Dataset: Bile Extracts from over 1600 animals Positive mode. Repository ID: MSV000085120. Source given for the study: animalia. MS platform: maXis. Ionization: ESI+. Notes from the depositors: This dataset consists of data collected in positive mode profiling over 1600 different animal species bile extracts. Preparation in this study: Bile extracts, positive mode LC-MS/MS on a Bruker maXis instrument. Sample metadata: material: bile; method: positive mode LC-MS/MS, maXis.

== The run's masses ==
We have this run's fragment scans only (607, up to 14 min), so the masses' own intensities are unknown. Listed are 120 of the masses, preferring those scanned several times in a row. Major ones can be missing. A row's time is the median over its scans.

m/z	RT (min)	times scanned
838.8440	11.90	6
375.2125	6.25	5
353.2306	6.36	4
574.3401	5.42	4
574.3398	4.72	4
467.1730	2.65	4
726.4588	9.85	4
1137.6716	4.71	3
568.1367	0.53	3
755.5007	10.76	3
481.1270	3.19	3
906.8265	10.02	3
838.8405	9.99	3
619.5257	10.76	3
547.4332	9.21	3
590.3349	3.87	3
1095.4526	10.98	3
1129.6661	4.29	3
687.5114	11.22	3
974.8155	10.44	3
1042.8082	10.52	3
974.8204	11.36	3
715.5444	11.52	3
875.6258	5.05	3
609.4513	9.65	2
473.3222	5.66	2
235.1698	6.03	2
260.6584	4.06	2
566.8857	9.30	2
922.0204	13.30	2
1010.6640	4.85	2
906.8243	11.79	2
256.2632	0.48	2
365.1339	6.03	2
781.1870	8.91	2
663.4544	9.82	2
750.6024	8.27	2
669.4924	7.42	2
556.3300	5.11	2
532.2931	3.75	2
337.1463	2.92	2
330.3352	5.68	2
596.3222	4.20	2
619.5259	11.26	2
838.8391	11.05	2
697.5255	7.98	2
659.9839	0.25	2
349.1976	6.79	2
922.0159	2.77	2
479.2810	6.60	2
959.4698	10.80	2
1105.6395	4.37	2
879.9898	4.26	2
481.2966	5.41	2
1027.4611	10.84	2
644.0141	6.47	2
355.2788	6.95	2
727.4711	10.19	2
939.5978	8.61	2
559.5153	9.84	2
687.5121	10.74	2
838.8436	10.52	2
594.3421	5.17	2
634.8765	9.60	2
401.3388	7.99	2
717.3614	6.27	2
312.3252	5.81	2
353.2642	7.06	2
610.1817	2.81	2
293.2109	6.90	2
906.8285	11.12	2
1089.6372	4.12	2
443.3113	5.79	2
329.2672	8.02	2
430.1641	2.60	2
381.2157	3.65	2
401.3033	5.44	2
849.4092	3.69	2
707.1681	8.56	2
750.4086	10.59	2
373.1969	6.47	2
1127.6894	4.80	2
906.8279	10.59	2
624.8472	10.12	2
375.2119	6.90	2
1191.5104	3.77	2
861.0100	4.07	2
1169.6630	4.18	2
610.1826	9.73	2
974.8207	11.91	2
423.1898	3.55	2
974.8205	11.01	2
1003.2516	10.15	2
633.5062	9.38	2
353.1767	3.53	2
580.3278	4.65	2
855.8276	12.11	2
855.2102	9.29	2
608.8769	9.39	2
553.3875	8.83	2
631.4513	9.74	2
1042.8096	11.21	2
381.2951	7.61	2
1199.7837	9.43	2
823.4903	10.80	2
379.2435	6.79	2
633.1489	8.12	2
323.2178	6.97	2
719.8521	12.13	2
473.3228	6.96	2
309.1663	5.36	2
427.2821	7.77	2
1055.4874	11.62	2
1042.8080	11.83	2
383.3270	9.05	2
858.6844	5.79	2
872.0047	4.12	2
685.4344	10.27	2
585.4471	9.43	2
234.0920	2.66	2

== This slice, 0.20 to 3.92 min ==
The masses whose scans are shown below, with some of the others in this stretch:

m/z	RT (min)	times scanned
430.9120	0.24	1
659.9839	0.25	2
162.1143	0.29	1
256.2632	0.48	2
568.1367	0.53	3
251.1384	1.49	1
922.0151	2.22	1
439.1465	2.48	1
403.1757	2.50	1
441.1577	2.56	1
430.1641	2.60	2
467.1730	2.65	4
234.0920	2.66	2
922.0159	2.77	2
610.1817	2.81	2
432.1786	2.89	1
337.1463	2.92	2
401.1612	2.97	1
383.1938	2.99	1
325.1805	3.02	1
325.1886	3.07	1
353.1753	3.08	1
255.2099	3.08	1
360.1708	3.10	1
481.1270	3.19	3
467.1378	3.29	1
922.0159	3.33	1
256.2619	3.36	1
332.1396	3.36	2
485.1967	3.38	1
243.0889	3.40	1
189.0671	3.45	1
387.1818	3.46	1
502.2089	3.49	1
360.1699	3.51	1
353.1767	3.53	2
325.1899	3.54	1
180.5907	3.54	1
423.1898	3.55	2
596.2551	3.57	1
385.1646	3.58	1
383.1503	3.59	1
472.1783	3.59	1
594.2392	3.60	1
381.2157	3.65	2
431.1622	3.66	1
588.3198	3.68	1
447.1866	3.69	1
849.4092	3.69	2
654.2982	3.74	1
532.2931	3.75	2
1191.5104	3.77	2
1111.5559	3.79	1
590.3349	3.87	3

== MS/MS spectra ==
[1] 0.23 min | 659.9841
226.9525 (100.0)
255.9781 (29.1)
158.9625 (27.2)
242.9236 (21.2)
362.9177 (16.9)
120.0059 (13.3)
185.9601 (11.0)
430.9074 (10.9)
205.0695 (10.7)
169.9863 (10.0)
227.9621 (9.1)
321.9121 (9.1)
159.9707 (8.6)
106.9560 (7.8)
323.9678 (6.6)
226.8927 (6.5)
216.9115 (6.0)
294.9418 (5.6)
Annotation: Reads as inorganic or metal-containing ion.

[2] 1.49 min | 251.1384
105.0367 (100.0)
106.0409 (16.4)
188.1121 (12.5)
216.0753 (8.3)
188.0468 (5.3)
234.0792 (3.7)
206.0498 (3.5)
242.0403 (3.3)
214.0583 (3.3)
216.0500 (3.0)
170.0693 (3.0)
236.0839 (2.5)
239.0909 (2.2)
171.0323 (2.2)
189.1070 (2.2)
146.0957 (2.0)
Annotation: Best ion formula, uncertain: C13H19N2O3+. Much of the strong signal is not assigned to this ion.

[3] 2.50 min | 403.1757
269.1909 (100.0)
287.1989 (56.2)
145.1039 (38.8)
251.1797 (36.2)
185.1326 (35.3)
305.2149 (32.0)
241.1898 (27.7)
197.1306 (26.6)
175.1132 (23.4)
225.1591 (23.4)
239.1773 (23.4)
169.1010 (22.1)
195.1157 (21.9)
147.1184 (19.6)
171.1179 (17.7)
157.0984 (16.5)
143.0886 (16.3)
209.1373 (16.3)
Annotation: Low-mass fragments fit 171.1179 C13H15+, 147.1184 C11H15+.

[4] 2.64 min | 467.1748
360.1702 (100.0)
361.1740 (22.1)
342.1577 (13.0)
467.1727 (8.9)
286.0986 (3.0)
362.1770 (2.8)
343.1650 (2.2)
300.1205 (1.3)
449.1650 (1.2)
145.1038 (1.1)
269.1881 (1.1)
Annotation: C21H28FN4O5S+; most likely C21H27FN4O5S as [M+H]+. No structure assigned.
Structure candidates for C21H27FN4O5S [M+H]+, most likely first: CCN1CCN(c2cc3c(cc2F)c(=O)c(C(=O)NCCS(=O)(=O)O)cn3C2CC2)CC1 (in silico): 0.17 | not listed: 0.83

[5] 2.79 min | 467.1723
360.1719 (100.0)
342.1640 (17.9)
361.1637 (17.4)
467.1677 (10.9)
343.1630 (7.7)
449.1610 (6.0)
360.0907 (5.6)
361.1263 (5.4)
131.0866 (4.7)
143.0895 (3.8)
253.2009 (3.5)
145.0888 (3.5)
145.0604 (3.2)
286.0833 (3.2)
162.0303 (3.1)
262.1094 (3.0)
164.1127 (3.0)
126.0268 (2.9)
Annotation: Best ion formula, uncertain: C21H28FN4O5S+. This scan alone may not settle the call.
Peak assignments: 360.0907: C18H18NO5S+ | 360.1719: C19H23FN3O3+
Structure candidates for C21H27FN4O5S [M+H]+, most likely first: CCN1CCN(c2cc3c(cc2F)c(=O)c(C(=O)NCCS(=O)(=O)O)cn3C2CC2)CC1 (in silico): 0.11 | not listed: 0.89

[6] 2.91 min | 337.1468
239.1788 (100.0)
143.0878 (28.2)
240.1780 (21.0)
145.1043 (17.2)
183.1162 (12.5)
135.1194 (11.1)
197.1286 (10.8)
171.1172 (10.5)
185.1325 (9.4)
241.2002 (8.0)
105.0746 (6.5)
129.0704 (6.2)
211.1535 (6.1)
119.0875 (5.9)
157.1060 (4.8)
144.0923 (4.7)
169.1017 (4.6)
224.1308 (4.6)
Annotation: Low-mass fragments fit 171.1172 C13H15+, 129.0704 C10H9+.

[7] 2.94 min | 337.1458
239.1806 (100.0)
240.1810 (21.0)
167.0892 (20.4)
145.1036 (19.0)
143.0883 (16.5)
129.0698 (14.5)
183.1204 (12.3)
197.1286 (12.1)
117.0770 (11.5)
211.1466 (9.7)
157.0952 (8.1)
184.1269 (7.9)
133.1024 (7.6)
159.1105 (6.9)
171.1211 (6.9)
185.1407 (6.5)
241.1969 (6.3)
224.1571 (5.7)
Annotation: Best ion formula, uncertain: C18H25O4S+.
Peak assignments: 129.0698: C10H9+ | 133.1024: C10H13+ | 167.0892: C10H15S+ | 171.1211: C10H19S+ | 183.1204: C11H19S+ | 239.1806: C18H23+ | 241.1969: C18H25+

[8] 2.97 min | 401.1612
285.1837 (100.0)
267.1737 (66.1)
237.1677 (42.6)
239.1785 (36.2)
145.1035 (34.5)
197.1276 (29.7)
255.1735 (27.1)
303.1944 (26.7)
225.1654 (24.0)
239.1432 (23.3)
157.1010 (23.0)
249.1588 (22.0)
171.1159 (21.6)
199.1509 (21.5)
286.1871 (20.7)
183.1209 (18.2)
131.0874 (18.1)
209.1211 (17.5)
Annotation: Low-mass fragments fit 157.1010 C12H13+.

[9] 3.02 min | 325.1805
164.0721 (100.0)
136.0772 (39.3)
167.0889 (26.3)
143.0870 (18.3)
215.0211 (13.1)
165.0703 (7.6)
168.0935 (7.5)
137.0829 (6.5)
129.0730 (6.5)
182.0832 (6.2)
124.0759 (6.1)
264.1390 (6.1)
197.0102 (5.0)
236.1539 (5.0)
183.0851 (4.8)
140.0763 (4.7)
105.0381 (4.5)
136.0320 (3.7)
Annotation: Low-mass fragments fit 143.0870 C11H11+, 136.0772 C8H10NO+. Possible markers: 136.0772 (tyrosine immonium).

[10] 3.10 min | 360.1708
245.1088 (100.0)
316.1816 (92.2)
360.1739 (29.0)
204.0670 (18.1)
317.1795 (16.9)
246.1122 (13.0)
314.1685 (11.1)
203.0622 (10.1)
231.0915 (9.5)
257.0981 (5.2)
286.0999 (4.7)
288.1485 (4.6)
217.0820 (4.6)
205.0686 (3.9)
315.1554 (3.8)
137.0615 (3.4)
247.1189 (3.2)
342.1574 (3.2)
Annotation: C19H22FN3O3, [M+H]+: Enrofloxacin or an isomer (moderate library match). CCN1CCN(c2cc3c(cc2F)c(=O)c(C(=O)O)cn3C2CC2)CC1 The spectrum does not separate it from Grepafloxacin (Cc1c(F)c(N2CCNC(C)C2)cc2c1c(=O)c(C(=O)O)cn2C1CC1).
Peak assignments: 203.0622: C11H8FN2O+ | 204.0670: C11H10NO3+ | 231.0915: C16H11N2+ | 286.0999: C15H13FN3O2+ | 314.1685: C18H21FN3O+ | 316.1816: C18H23FN3O+ | 360.1739: C19H23FN3O3+ (precursor)

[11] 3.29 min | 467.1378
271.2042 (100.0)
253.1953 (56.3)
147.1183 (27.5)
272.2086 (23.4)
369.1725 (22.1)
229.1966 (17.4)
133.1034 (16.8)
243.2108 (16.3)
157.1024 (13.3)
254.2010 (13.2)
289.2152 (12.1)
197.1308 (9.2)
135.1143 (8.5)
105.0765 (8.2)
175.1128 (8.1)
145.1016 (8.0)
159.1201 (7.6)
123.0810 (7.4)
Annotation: Best ion formula, uncertain: C19H31O9S2+.

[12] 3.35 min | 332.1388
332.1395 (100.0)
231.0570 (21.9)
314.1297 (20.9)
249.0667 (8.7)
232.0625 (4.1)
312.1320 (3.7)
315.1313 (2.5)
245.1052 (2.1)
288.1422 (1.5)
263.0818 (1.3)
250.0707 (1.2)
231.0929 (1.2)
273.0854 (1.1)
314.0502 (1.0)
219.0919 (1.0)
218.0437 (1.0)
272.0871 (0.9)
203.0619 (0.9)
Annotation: C17H19FN3O3+ fits the precursor's mass; [M+H]+ of C17H18FN3O3. Structure not assigned.
Peak assignments: 219.0919: C15H11N2+ | 231.0570: C12H8FN2O2+ | 249.0667: C12H10FN2O3+ | 314.1297: C17H17FN3O2+ | 332.1395: C17H19FN3O3+ (precursor)

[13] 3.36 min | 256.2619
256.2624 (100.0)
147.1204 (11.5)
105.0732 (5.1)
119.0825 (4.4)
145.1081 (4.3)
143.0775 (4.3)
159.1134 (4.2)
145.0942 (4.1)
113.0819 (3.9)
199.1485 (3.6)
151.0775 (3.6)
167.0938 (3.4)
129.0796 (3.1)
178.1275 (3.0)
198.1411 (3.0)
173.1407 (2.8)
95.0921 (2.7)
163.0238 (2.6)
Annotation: Unknown.

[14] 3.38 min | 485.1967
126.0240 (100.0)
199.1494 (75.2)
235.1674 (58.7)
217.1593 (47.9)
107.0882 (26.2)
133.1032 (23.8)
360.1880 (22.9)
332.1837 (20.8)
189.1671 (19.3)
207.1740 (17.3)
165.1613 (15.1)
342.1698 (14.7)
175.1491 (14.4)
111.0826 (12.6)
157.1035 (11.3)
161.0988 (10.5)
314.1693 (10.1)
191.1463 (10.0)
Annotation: Not annotated.

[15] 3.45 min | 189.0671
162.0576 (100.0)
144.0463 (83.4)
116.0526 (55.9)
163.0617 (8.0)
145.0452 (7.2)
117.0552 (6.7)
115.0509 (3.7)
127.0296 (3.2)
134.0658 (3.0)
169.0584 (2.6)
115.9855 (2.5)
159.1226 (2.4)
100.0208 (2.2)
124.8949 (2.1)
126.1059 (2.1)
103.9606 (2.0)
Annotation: Mass differences fit HCN to 162.0576, CH3NO to 144.0463.

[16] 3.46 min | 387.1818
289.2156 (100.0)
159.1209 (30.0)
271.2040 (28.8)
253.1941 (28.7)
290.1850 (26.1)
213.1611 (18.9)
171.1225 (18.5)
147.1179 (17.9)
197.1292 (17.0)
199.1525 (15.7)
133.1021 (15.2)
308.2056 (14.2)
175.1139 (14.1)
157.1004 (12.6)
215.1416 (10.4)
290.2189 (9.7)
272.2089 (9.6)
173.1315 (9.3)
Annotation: Low-mass fragments fit 147.1179 C11H15+, 133.1021 C10H13+.

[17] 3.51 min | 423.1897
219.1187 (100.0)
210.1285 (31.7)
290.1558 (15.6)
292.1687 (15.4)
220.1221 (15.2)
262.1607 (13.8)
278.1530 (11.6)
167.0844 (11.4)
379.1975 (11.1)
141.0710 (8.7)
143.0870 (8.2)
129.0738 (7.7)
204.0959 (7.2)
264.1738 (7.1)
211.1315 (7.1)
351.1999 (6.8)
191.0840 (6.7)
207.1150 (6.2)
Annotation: Low-mass fragments fit 143.0870 C11H11+, 141.0710 C11H9+.

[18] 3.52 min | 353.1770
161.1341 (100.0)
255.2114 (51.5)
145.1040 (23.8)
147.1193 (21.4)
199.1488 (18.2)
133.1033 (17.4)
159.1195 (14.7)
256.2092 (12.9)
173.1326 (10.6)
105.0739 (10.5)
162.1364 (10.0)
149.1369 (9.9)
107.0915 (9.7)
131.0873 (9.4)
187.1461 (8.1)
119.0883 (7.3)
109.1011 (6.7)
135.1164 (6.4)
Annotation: Low-mass fragments fit 173.1326 C13H17+, 161.1341 C12H17+, 109.1011 C8H13+.

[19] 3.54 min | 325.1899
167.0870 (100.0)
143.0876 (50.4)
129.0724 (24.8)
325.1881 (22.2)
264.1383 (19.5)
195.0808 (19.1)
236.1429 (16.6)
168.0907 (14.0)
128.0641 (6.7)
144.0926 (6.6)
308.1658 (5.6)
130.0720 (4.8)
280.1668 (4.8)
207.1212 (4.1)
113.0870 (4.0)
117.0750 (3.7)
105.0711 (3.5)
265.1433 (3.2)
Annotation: Ion formula C20H25N2O2+; adduct and structure open.
Peak assignments: 167.0870: C13H11+ | 195.0808: C14H11O+ | 264.1383: C18H18NO+ | 308.1658: C20H22NO2+

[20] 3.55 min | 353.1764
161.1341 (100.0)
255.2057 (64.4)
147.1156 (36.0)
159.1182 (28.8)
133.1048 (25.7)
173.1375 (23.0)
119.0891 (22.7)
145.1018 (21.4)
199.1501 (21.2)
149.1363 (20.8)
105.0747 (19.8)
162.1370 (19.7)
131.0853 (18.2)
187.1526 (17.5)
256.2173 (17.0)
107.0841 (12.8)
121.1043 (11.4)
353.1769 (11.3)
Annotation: Ion formula C19H29O4S+; adduct and structure open.
Peak assignments: 119.0891: C6H15S+ | 131.0853: C10H11+ | 133.1048: C7H17S+ | 145.1018: C11H13+ | 159.1182: C12H15+ | 161.1341: C12H17+ | 173.1375: C10H21S+ | 187.1526: C11H23S+ | 199.1501: C15H19+ | 353.1769: C19H29O4S+ (precursor)

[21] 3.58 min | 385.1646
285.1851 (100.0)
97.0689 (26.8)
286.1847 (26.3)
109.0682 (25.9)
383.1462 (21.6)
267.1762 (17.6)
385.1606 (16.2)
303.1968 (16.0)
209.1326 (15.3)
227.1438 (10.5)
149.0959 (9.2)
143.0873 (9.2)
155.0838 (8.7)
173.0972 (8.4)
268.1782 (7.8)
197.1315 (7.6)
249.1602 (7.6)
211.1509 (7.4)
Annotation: No annotation.

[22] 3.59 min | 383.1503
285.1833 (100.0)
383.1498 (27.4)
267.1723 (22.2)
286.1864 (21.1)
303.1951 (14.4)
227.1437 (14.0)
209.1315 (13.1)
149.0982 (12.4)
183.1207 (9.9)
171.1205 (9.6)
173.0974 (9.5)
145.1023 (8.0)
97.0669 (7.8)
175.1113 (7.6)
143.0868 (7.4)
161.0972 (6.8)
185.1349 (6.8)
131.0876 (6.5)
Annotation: Mass differences fit SO3 to 303.1951. Low-mass fragments fit 145.1023 C11H13+, 143.0868 C11H11+.

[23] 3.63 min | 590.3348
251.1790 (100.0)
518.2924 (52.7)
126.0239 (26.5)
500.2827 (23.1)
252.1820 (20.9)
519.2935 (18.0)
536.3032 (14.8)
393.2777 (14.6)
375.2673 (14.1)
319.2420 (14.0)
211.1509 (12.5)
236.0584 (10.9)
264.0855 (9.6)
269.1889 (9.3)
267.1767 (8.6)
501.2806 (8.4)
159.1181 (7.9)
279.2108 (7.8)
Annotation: Ion formula C29H52NO9S+; adduct and structure open. This ion alone may not settle the call.
Peak assignments: 159.1181: C12H15+ | 236.0584: C8H14NO5S+ | 251.1790: C19H23+ | 264.0855: C17H14NS+ | 267.1767: C19H23O+ | 279.2108: C21H27+ | 319.2420: C24H31+ | 518.2924: C26H46O8S+•

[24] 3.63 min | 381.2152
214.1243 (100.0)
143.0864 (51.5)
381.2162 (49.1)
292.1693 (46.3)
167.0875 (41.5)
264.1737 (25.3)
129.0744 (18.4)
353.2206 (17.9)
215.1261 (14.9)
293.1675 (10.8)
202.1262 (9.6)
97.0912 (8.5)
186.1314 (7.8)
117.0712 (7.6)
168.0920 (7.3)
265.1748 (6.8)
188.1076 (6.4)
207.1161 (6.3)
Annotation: Ion formula C23H29N2O3+; adduct and structure open.
Peak assignments: 117.0712: C9H9+ | 143.0864: C11H11+ | 188.1076: C12H14NO+ | 214.1243: C14H16NO+ | 264.1737: C16H24O3+• | 292.1693: C20H22NO+ | 293.1675: C19H21N2O+ | 381.2162: C23H29N2O3+ (precursor)

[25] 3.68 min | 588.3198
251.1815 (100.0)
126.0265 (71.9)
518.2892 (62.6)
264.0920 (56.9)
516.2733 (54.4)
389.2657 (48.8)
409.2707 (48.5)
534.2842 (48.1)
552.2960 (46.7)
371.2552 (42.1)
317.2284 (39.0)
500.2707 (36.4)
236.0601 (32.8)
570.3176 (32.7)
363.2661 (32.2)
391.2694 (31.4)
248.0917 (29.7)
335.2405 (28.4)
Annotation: Best ion formula, uncertain: C29H50NO9S+. This scan alone may not settle the call.
Peak assignments: 236.0601: C8H14NO5S+ | 248.0917: C13H14NO4+ | 251.1815: C19H23+ | 264.0920: C10H18NO5S+ | 317.2284: C24H29+ | 335.2405: C21H35OS+ | 500.2707: C25H42NO7S+

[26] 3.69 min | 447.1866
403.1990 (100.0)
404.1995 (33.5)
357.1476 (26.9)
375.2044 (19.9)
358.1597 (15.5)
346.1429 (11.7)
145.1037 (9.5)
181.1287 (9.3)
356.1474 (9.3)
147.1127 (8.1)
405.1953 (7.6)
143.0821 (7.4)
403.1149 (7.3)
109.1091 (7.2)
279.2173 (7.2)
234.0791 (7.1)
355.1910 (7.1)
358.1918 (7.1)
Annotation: Mass differences fit CO2 to 403.1990. Low-mass fragments fit 147.1127 C6H15N2O2+, 143.0821 C6H11N2O2+.

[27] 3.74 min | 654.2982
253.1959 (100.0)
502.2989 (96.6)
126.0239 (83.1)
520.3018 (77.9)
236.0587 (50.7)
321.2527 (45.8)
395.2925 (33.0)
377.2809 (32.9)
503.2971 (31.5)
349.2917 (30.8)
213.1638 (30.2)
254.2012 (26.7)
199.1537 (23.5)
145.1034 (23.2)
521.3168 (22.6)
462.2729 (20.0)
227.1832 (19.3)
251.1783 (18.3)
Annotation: Ion formula C29H52NO11S2+; adduct and structure open. Class: Steroids and steroid derivatives.
Peak assignments: 199.1537: C12H23S+ | 213.1638: C16H21+ | 227.1832: C14H27S+ | 253.1959: C19H25+ | 502.2989: C26H46O7S+• | 521.3168: C26H49O8S+

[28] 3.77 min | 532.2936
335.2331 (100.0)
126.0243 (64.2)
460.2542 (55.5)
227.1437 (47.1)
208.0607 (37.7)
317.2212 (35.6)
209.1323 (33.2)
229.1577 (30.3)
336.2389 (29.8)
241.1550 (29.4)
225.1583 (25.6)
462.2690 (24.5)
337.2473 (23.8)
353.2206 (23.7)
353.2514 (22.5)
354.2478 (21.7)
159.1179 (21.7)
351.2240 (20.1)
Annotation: Best ion formula, uncertain: C26H46NO8S+.
Peak assignments: 159.1179: C12H15+ | 208.0607: C10H10NO4+ | 209.1323: C16H17+ | 227.1437: C16H19O+ | 351.2240: C20H33NO2S+• | 353.2514: C21H37O2S+ | 354.2478: C20H36NO2S+ | 460.2542: C26H38NO4S+
Structure candidates for C26H45NO8S [M+H]+, most likely first: CC(CCC(=O)NCCS(=O)(=O)O)C1CCC2C3C(O)CC4C(O)C(O)CCC4(C)C3CC(O)C12C: 0.20 | not listed: 0.80

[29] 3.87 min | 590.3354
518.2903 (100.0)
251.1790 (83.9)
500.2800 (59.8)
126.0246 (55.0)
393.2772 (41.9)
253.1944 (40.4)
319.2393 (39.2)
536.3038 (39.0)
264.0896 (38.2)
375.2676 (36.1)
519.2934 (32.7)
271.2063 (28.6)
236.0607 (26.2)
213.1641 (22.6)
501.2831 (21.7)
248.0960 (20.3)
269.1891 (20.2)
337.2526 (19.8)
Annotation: C29H52NO9S+; most likely C29H51NO9S as [M+H]+. No structure assigned. Class: Steroids and steroid derivatives. This scan alone may not settle the call.
Peak assignments: 213.1641: C16H21+ | 236.0607: C8H14NO5S+ | 248.0960: C10H18NO4S+ | 251.1790: C19H23+ | 264.0896: C10H18NO5S+ | 271.2063: C19H27O+ | 375.2676: C27H35O+ | 500.2800: C26H44O7S+• | 518.2903: C26H46O8S+•

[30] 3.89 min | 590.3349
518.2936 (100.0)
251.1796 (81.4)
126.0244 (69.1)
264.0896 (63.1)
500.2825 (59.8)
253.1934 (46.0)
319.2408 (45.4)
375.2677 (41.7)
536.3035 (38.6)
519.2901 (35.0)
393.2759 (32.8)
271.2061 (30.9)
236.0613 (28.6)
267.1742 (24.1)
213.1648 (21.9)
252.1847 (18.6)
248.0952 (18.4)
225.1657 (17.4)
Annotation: C29H52NO9S+; most likely C29H51NO9S as [M+H]+. No structure assigned. Class: Steroids and steroid derivatives. This scan alone may not settle the call.
Peak assignments: 213.1648: C16H21+ | 225.1657: C17H21+ | 248.0952: C10H18NO4S+ | 251.1796: C19H23+ | 264.0896: C10H18NO5S+ | 267.1742: C19H23O+ | 271.2061: C19H27O+ | 375.2677: C27H35O+ | 519.2901: C25H45NO8S+•

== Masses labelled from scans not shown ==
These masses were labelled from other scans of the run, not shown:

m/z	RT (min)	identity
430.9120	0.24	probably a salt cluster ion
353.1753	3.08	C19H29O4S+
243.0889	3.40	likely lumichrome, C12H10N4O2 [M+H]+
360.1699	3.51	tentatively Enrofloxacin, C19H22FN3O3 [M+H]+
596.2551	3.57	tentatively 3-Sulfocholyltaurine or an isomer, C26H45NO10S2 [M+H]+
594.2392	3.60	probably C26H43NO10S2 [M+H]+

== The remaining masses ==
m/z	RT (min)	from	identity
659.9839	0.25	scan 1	probably an inorganic or metal-containing ion
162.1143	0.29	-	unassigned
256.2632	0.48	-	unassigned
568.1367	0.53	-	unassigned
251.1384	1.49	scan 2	tentatively C13H19N2O3+ (the spectrum may be mixed)
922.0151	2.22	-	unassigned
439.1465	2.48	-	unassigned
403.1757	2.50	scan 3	unassigned
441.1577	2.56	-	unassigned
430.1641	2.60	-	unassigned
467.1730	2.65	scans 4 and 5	probably C21H27FN4O5S [M+H]+
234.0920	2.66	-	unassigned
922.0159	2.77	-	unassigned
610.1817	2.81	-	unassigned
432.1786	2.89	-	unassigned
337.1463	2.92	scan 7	tentatively C18H25O4S+
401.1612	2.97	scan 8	unassigned
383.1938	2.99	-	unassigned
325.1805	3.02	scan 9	unassigned
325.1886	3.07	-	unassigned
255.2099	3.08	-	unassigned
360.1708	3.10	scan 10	tentatively Enrofloxacin or an isomer, C19H22FN3O3 [M+H]+
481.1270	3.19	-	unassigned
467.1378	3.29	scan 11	tentatively C19H31O9S2+
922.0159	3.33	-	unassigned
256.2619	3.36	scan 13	unassigned
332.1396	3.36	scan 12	probably C17H18FN3O3 [M+H]+
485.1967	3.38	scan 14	unassigned
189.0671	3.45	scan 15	unassigned
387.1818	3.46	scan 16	unassigned
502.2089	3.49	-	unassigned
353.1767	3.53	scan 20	C19H29O4S+
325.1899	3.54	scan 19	C20H25N2O2+
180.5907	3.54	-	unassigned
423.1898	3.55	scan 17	unassigned
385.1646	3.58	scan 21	unassigned
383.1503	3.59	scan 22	unassigned
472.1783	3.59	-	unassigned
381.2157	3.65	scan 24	C23H29N2O3+
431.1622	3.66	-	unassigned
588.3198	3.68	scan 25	tentatively C29H50NO9S+
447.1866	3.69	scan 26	unassigned
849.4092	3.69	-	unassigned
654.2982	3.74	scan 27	C29H52NO11S2+
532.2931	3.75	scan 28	tentatively C26H46NO8S+
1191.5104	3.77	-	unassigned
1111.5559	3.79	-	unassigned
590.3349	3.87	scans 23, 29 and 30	probably C29H51NO9S [M+H]+